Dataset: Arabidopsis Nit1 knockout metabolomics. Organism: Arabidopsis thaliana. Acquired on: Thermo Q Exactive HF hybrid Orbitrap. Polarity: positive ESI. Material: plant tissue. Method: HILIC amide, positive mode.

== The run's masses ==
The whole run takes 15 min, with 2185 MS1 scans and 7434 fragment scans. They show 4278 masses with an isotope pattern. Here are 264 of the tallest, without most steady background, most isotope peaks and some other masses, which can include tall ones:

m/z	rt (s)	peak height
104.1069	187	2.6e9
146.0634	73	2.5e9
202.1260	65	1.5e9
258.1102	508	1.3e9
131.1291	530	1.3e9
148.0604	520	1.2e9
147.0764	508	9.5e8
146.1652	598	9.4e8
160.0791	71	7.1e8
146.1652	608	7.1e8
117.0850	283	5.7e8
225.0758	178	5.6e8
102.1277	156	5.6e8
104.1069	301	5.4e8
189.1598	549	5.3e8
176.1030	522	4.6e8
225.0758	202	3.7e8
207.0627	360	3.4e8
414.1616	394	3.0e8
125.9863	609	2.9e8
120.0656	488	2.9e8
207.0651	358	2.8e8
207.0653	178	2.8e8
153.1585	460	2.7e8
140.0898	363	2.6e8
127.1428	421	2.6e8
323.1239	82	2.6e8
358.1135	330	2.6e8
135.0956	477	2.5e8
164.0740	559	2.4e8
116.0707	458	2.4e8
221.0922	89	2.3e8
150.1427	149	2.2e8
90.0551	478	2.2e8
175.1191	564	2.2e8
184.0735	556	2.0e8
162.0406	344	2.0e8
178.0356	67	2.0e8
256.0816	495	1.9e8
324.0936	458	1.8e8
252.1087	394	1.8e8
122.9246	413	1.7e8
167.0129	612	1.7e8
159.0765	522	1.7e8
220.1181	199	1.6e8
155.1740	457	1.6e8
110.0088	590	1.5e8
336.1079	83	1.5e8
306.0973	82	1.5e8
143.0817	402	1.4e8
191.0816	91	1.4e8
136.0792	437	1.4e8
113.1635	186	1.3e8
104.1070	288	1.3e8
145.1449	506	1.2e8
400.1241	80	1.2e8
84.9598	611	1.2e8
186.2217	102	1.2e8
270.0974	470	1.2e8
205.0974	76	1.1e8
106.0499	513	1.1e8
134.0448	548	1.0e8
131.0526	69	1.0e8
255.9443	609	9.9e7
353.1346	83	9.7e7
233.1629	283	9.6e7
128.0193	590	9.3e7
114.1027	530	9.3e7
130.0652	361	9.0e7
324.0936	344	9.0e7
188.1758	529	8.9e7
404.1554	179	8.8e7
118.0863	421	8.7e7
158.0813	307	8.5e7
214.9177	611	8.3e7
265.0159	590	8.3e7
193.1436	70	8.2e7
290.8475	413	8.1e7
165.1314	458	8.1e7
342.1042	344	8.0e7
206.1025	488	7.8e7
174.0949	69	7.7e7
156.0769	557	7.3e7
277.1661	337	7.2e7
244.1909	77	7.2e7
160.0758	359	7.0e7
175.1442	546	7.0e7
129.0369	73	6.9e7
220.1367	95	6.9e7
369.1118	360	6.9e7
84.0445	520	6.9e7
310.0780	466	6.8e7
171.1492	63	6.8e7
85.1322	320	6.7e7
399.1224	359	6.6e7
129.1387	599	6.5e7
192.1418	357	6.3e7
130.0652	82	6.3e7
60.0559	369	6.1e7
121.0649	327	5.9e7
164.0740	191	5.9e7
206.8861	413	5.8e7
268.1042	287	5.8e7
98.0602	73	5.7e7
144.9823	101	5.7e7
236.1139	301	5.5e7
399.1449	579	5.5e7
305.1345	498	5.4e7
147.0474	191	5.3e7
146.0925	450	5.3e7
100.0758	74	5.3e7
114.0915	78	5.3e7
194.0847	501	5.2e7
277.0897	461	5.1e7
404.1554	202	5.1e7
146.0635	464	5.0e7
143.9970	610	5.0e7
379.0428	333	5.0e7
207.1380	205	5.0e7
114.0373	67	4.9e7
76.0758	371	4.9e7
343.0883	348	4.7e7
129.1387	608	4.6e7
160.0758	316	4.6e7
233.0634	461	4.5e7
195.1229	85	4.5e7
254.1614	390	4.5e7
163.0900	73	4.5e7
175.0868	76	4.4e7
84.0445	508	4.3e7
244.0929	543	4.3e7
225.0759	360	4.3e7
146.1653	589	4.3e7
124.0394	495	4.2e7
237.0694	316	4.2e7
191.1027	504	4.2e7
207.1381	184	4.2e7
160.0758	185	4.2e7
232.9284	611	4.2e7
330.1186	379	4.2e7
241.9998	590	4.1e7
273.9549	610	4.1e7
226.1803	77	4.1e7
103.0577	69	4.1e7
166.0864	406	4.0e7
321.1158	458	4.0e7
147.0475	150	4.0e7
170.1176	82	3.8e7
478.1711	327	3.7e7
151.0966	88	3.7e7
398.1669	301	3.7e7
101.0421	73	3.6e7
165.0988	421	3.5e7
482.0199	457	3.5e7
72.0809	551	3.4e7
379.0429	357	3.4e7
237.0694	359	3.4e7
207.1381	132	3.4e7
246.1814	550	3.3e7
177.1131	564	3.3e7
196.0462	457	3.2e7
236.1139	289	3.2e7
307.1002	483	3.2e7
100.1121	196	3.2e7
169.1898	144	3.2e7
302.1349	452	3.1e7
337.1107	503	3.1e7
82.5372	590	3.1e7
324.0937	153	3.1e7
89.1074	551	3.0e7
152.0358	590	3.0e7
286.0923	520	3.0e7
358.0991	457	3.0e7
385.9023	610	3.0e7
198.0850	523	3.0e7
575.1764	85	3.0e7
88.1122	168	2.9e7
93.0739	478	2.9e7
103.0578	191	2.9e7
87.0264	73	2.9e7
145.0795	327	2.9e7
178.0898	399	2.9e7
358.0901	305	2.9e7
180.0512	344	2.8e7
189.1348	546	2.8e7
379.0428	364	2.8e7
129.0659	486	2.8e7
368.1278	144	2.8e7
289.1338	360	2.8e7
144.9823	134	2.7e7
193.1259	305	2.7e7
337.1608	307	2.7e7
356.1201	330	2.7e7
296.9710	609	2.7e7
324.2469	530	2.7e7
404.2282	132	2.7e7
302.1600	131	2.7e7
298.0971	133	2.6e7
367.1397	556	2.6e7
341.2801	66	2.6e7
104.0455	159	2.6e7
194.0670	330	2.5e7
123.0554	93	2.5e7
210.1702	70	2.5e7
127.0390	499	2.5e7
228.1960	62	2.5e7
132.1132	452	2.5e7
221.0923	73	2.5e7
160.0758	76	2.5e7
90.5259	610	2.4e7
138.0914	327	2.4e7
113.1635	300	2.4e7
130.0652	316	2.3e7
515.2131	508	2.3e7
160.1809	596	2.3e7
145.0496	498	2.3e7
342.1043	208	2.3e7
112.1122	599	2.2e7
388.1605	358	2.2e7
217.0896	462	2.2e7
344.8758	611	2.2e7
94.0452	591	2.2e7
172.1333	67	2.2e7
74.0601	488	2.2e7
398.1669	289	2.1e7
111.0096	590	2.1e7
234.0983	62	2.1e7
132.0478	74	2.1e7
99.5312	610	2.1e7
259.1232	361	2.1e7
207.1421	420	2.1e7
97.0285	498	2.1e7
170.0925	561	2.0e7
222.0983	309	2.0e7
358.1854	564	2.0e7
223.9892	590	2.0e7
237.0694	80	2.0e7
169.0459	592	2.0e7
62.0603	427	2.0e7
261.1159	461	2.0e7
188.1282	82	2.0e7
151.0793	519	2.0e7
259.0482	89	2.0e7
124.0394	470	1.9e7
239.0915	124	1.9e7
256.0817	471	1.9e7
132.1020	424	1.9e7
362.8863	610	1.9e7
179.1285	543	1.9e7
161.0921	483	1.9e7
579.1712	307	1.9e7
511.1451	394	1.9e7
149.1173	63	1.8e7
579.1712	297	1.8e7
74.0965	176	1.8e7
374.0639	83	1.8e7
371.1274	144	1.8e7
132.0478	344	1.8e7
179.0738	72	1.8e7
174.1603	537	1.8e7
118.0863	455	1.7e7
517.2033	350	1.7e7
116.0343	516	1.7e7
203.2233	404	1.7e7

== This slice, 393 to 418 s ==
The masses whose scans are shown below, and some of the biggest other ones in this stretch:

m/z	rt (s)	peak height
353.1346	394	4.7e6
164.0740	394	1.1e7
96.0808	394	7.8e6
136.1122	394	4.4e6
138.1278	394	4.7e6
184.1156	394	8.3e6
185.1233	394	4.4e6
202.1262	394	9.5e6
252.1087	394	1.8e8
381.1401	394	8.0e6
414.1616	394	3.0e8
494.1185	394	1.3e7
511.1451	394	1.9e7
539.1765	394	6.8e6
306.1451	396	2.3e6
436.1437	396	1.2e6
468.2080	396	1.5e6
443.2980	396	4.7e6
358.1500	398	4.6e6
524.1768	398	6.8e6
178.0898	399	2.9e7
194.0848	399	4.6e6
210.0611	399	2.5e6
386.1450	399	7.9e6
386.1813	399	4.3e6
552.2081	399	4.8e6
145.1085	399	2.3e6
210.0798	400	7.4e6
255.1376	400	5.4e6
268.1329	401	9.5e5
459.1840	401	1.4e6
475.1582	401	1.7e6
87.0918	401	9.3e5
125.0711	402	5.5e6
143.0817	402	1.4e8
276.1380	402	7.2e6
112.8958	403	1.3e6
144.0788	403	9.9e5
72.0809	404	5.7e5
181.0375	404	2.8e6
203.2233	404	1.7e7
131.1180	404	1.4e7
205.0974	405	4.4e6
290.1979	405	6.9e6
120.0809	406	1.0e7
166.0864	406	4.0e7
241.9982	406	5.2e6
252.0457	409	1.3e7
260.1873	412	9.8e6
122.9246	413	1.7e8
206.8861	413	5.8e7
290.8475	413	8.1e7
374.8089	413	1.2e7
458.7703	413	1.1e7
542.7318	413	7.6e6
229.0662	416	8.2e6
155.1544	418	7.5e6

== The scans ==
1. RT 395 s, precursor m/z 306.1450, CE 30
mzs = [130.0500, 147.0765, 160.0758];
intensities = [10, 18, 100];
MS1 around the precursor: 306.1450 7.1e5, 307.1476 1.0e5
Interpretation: C15H20N3O4+; most likely C15H19N3O4 as [M+H]+. No structure assigned. Estimated probability 0.98.
Annotated peaks:
130.0500 C5H8NO3+ (C10H12N2O lost)
147.0765 C5H11N2O3+ (C10H9NO lost)
160.0758 C10H10NO+ (C5H10N2O3 lost)
Candidates for C15H19N3O4 [M+H]+, with the chance of each:
NC(=O)CCC(NCCc1c[nH]c2ccc(O)cc12)C(=O)O 0.10
NC(CCC(=O)NCCc1c[nH]c2ccc(O)cc12)C(=O)O 0.07
other 0.83

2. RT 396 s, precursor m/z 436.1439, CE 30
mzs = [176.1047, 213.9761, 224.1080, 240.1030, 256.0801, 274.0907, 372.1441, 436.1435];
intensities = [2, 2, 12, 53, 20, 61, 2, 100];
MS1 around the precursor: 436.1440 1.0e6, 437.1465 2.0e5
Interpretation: C16H31NNaO7S2+; most likely C16H31NO7S2 as [M+Na]+. No structure assigned. This ion alone may not settle the call. Estimated probability 0.71.
Annotated peaks:
240.1030 C10H19NNaO2S+ (C6H12O5S lost)
256.0801 C10H19NNaOS2+ (C6H12O6 lost)
274.0907 C10H21NNaO2S2+ (C6H10O5 lost)
436.1435 C16H31NNaO7S2+ (precursor)

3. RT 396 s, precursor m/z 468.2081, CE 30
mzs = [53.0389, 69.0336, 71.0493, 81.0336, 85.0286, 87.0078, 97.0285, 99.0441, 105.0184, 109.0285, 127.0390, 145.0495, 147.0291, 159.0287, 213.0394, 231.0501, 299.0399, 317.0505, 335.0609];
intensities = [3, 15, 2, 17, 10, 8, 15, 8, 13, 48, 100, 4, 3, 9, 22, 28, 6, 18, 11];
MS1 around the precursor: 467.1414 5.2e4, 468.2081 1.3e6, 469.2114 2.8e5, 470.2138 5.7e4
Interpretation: C19H34NO12+; most likely C19H30O12 as [M+NH4]+. No structure assigned. Estimated probability 0.99.
Annotated peaks:
69.0336 C4H5O+
81.0336 C5H5O+
85.0286 C4H5O2+
87.0078 C3H3O3+
97.0285 C5H5O2+
99.0441 C5H7O2+
105.0184 C3H5O4+
109.0285 C6H5O2+
127.0390 C6H7O3+
145.0495 C6H9O4+
159.0287 C6H7O5+
213.0394 C9H9O6+
231.0501 C9H11O7+

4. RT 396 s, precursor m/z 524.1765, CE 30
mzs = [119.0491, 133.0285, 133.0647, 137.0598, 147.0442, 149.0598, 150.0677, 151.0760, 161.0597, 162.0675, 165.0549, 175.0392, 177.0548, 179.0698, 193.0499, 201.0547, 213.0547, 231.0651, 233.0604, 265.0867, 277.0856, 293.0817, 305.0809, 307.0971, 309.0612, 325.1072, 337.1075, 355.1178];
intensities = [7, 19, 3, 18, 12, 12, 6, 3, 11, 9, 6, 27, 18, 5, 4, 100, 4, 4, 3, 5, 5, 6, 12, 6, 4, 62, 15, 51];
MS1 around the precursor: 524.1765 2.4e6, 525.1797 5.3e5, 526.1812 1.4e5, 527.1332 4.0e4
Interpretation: [M+NH4]+ of C24H26O12; best candidate, uncertain: Feruloylmalate(4-O-8)Coniferyl alcohol-2, COc1cc(C(O)C(CO)Oc2ccc(C=CC(=O)OC(CC(=O)O)C(=O)O)cc2OC)ccc1O. Estimated probability 0.61.
Annotated peaks:
119.0491 C8H7O+
133.0285 C8H5O2+
137.0598 C8H9O2+
147.0442 C9H7O2+
149.0598 C9H9O2+
161.0597 C10H9O2+
165.0549 C9H9O3+
175.0392 C10H7O3+
177.0548 C10H9O3+
179.0698 C10H11O3+
201.0547 C12H9O3+
213.0547 C13H9O3+
231.0651 C13H11O4+
265.0867 C17H13O3+
277.0856 C18H13O3+
325.1072 C19H17O5+ (C5H13NO7 lost)
355.1178 C20H19O6+ (C4H11NO6 lost)
Candidates for C24H26O12 [M+NH4]+, with the chance of each:
Feruloylmalate(4-O-8)Coniferyl alcohol-2, COc1cc(C(O)C(CO)Oc2ccc(C=CC(=O)OC(CC(=O)O)C(=O)O)cc2OC)ccc1O 0.61
other 0.39

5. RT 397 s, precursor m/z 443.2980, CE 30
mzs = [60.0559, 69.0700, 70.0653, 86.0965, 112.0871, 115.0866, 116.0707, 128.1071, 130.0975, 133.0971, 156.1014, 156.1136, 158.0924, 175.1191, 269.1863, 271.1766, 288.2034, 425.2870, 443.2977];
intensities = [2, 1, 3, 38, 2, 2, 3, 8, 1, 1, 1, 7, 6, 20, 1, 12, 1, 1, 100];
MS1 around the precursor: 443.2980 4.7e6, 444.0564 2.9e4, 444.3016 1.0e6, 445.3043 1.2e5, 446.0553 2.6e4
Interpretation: C20H39N6O5+; most likely C20H38N6O5 as [M+H]+. No structure assigned. Estimated probability 0.99.
Annotated peaks:
70.0653 C4H8N+
86.0965 C5H12N+
112.0871 C5H10N3+
115.0866 C5H11N2O+
116.0707 C5H10NO2+
128.1071 C7H14NO+
156.1136 C7H14N3O+
158.0924 C6H12N3O2+
175.1191 C6H15N4O2+
271.1766 C12H23N4O3+ (C8H16N2O2 lost)
443.2977 C20H39N6O5+ (precursor)

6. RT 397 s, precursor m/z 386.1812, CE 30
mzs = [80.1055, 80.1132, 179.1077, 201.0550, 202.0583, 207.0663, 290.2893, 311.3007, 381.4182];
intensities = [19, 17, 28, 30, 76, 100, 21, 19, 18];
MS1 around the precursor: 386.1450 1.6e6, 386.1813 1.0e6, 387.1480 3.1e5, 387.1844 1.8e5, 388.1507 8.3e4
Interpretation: Ion formula probably C18H28NO8+. Much of the strong signal is not assigned to this ion. The spectrum may be mixed.

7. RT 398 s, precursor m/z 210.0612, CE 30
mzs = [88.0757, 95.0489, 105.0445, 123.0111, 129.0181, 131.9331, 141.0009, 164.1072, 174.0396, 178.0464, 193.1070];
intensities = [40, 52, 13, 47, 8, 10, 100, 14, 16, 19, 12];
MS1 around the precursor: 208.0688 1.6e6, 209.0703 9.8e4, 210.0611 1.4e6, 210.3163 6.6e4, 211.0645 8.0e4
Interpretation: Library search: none. No confident formula. Losses from the precursor: 2 H2O to 174.0396.

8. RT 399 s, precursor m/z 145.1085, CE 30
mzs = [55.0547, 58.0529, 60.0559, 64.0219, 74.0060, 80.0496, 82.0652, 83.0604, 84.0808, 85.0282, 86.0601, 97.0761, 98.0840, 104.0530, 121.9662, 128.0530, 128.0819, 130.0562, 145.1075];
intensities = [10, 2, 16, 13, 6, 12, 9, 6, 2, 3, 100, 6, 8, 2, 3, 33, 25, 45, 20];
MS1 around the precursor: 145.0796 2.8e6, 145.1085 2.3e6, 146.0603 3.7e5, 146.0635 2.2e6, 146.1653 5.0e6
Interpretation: [M+H]+ of C5H12N4O, probably 4-guanidinobutanamide, NC(=O)CCCN=C(N)N. Estimated probability 0.72. The spectrum may be mixed.
Annotated peaks:
83.0604 C4H7N2+ (CH6N2O lost)
86.0601 C4H8NO+ (CH5N3 lost)
128.0819 C5H10N3O+ (NH3 lost)
145.1075 C5H13N4O+ (precursor)
Candidates for C5H12N4O [M+H]+, with the chance of each:
4-guanidinobutanamide, NC(=O)CCCN=C(N)N 0.72
4-(hydrazinylmethylideneamino)butanamide, NN=CNCCCC(N)=O 0.06
N-[3-(diaminomethylideneamino)propyl]formamide, NC(N)=NCCCNC=O 0.04
other 0.18

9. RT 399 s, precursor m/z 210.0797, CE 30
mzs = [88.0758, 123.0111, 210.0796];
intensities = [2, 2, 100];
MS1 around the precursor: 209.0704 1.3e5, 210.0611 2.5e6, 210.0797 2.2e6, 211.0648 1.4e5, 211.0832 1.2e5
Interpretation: [M+H]+ of C7H15NO4S, probably 3[N-Morpholino]propane sulfonic acid, O=S(=O)(O)CCCN1CCOCC1. Estimated probability 0.71. The spectrum may be mixed.
Annotated peaks:
88.0758 C4H10NO+ (C3H6O3S lost)
123.0111 C3H7O3S+ (C4H9NO lost)
210.0796 C7H16NO4S+ (precursor)
Candidates for C7H15NO4S [M+H]+, with the chance of each:
3[N-Morpholino]propane sulfonic acid, O=S(=O)(O)CCCN1CCOCC1 0.71
3-(butan-2-ylideneamino)oxypropane-1-sulfonic acid, CCC(C)=NOCCCS(=O)(=O)O 0.03
other 0.26

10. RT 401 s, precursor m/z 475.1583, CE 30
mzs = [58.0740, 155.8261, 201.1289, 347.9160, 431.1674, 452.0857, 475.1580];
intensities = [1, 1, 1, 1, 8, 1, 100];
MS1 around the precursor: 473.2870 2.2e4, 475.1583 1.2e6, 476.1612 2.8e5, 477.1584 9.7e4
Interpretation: Composition C22H28NaO10+; not identified further. A better scan would help confirm this. Estimated probability 0.90.
Annotated peaks:
431.1674 C21H28NaO8+ (CO2 lost)
475.1580 C22H28NaO10+ (precursor)

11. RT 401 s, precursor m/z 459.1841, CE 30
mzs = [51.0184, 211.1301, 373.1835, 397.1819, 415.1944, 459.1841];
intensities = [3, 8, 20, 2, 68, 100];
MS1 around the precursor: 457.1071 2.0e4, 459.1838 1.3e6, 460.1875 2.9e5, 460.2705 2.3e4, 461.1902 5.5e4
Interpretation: C19H32NaO11+; most likely C19H32O11 as [M+Na]+. No structure assigned. Estimated probability 0.87.
Annotated peaks:
211.1301 C10H20NaO3+
373.1835 C16H30NaO8+ (C3H2O3 lost)
415.1944 C18H32NaO9+ (CO2 lost)
459.1841 C19H32NaO11+ (precursor)

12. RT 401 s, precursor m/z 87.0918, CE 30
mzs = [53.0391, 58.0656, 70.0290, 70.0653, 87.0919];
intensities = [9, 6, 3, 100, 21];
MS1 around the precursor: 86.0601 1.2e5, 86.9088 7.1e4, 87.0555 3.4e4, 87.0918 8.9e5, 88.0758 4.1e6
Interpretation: Ion formula probably C4H11N2+. This spectrum alone may not be enough to confirm it. Estimated probability 0.76.
Annotated peaks:
58.0656 C3H8N+ (CH3N lost)
70.0653 C4H8N+ (NH3 lost)
87.0919 C4H11N2+ (precursor)
Candidates for C4H10N2 [M+H]+, with the chance of each:
2-methylprop-1-ene-1,1-diamine, CC(C)=C(N)N 0.08
1-imino-2-methylpropan-2-amine, CC(C)(N)C=N 0.03
but-3-ene-1,1-diamine, C=CCC(N)N 0.03
2-(methylideneamino)propan-2-amine, C=NC(C)(C)N 0.03
other 0.83

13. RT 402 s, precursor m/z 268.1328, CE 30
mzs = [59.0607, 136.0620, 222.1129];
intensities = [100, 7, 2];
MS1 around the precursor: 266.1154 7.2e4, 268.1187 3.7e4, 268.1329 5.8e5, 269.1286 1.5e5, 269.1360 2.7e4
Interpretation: Ion formula probably C9H22N3O4S+. This ion alone may not settle the call. Estimated probability 0.86.
Annotated peaks:
59.0607 C2H7N2+

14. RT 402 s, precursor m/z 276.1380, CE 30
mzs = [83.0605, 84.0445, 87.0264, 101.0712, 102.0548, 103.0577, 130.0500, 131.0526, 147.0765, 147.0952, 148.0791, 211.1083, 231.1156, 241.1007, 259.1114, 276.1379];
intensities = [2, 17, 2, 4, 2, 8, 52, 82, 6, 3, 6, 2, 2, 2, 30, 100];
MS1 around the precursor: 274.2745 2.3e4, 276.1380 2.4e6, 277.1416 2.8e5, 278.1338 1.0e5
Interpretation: Ion formula probably C11H22N3O3S+. Estimated probability 0.68.
Annotated peaks:
84.0445 C4H6NO+ (C7H16N2O2S lost)
101.0712 C4H9N2O+ (C7H13NO2S lost)
103.0577 C5H11S+ (C6H11N3O3 lost)
130.0500 C5H8NO3+ (C6H14N2S lost)
131.0526 C6H11OS+ (C5H11N3O2 lost)
147.0765 C5H11N2O3+ (C6H11NS lost)
147.0952 C6H15N2S+ (C5H7NO3 lost)
148.0791 C6H14NOS+ (C5H8N2O2 lost)
259.1114 C11H19N2O3S+ (NH3 lost)
276.1379 C11H22N3O3S+ (precursor)

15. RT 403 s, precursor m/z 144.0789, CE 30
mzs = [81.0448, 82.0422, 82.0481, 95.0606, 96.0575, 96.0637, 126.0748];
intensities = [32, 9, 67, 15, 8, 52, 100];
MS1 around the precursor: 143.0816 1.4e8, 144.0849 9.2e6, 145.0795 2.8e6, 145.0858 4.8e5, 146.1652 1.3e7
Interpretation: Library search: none. No confident formula. By mass alone: 95.0606 C5H7N2+. The spectrum may be mixed.

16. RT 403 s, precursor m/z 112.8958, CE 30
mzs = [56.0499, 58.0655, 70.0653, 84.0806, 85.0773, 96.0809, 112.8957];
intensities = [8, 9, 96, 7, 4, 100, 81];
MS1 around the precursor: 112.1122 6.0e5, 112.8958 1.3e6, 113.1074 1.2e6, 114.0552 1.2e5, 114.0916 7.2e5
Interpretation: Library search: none. No confident formula.

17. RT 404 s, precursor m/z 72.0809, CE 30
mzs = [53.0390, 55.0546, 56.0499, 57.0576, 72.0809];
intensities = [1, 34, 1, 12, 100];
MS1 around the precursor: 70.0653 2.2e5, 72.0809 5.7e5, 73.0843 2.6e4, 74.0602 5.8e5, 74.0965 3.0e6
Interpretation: Composition C4H10N+; not identified further. May be an in-source fragment. Estimated probability 1.00.
Annotated peaks:
55.0546 C4H7+ (NH3 lost)
72.0809 C4H10N+ (precursor)

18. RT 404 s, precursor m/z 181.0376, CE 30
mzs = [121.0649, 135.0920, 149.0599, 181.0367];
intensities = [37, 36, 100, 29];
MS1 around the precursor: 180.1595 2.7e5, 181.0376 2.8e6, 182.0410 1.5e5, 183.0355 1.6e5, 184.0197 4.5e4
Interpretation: Composition C6H10KN2O2+; not identified further. This ion alone may not settle the call. Much of the strong signal is not assigned to this ion.

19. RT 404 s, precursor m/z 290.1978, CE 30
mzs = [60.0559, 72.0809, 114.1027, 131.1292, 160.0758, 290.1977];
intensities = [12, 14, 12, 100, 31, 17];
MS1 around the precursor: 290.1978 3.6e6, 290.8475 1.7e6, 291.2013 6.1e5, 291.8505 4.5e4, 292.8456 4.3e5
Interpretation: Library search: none. Formula candidates: C15H24N5O+, score 0.88. Top candidate: [M+H]+ of C15H23N5O. Assuming C15H24N5O+: fragment formulas: 160.0758 C10H10NO+, 131.1292 C5H15N4+, 114.1027 C5H12N3+, 72.0809 C4H10N+.

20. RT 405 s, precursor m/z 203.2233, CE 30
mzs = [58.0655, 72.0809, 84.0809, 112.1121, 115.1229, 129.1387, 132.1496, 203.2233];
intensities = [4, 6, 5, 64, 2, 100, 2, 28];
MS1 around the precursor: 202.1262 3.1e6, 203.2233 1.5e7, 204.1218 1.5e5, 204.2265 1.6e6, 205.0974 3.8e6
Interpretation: C10H27N4+; most likely C10H26N4 as [M+H]+. No structure assigned. Estimated probability 0.99.
Annotated peaks:
72.0809 C4H10N+ (C6H17N3 lost)
84.0809 C5H10N+
129.1387 C7H17N2+ (C3H10N2 lost)
203.2233 C10H27N4+ (precursor)

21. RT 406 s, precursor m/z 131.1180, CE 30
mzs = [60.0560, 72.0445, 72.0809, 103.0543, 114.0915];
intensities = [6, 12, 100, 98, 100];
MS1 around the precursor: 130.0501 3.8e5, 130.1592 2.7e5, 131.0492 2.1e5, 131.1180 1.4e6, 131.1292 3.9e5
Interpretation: [M+H]+ of C6H14N2O, probably N-acetylputrescine, CC(=O)NCCCCN. Estimated probability 0.79. Likely class: Carboximidic acids and derivatives.
Annotated peaks:
72.0445 C3H6NO+ (C3H9N lost)
72.0809 C4H10N+ (C2H5NO lost)
114.0915 C6H12NO+ (NH3 lost)
Candidates for C6H14N2O [M+H]+, with the chance of each:
N-acetylputrescine, CC(=O)NCCCCN 0.79
other 0.21

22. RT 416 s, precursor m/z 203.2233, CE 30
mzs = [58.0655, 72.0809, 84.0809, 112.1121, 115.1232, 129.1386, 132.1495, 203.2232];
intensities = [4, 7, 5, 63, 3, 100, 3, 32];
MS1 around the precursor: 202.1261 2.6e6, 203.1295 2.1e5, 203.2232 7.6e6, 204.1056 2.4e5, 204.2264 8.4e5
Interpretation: C10H27N4+; most likely C10H26N4 as [M+H]+. No structure assigned. Estimated probability 0.99. Likely class: Organonitrogen compounds.
Annotated peaks:
72.0809 C4H10N+ (C6H17N3 lost)
84.0809 C5H10N+
129.1386 C7H17N2+ (C3H10N2 lost)
203.2232 C10H27N4+ (precursor)

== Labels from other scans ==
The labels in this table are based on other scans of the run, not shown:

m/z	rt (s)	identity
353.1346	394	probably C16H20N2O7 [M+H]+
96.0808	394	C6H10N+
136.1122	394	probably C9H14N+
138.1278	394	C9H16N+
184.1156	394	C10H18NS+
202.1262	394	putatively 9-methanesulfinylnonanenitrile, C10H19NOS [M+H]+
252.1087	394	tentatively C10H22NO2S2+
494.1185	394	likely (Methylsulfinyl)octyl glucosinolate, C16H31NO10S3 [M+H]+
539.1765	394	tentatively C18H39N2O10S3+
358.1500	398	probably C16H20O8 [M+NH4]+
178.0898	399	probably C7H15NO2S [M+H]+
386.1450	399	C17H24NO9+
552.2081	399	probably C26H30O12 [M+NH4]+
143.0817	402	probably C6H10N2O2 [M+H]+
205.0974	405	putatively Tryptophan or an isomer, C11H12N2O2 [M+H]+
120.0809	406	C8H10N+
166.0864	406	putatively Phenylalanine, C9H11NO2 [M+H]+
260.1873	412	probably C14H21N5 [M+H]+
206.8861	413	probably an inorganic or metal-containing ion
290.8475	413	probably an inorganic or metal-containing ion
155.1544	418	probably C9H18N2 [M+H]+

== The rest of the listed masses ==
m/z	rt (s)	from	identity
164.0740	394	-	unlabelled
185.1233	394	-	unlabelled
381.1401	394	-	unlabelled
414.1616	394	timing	probably [M+H]+ of the molecule that gives 436.1437 (C16H31NO7S2)
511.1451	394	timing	probably [M+NH4]+ of the molecule that gives 494.1185 (likely (Methylsulfinyl)octyl glucosinolate)
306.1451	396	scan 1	probably C15H19N3O4 [M+H]+
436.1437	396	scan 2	probably C16H31NO7S2 [M+Na]+
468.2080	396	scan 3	probably C19H30O12 [M+NH4]+
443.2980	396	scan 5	probably C20H38N6O5 [M+H]+
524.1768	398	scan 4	tentatively Feruloylmalate(4-O-8)Coniferyl alcohol-2, C24H26O12 [M+NH4]+
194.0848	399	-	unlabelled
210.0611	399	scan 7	unlabelled
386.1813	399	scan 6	tentatively C18H28NO8+ (the spectrum may be mixed)
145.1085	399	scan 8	likely 4-guanidinobutanamide, C5H12N4O [M+H]+ (the spectrum may be mixed)
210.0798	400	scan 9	likely 3[N-Morpholino]propane sulfonic acid, C7H15NO4S [M+H]+ (the spectrum may be mixed), usually a lab contaminant
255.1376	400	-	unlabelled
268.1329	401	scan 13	tentatively C9H22N3O4S+
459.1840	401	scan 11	probably C19H32O11 [M+Na]+
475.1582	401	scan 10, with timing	probably C22H28NaO10+, though it may just be [M+K]+ of the molecule that gives 459.1840 (C19H32O11)
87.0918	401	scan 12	tentatively C4H11N2+
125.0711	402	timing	probably [M+H-H2O]+ of the molecule that gives 143.0817 (C6H10N2O2)
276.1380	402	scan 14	tentatively C11H22N3O3S+
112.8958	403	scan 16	unlabelled
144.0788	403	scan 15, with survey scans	probably an isotope peak of 143.0817
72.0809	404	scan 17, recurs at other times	C4H10N+ (perhaps background, or a peak's tail)
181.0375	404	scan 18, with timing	probably [M+K]+ of the molecule that gives 143.0817 (C6H10N2O2)
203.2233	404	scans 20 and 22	probably C10H26N4 [M+H]+
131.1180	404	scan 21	likely N-acetylputrescine, C6H14N2O [M+H]+
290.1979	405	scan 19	unlabelled
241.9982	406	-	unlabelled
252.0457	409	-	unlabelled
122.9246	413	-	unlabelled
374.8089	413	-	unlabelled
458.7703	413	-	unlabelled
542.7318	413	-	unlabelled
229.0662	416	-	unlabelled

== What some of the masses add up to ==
- At 394 s, 2 masses probably come from one molecule, likely (Methylsulfinyl)octyl glucosinolate (C16H31NO10S3): 494.1185 [M+H]+ and 511.1451 [M+NH4]+.
- At 396 s, 2 masses probably come from one molecule, C16H31NO7S2: 436.1437 [M+Na]+ and 414.1616 [M+H]+.
- At 402 s, 3 masses probably come from one molecule, C6H10N2O2: 143.0817 [M+H]+, 181.0375 [M+K]+ and 125.0711 [M+H-H2O]+.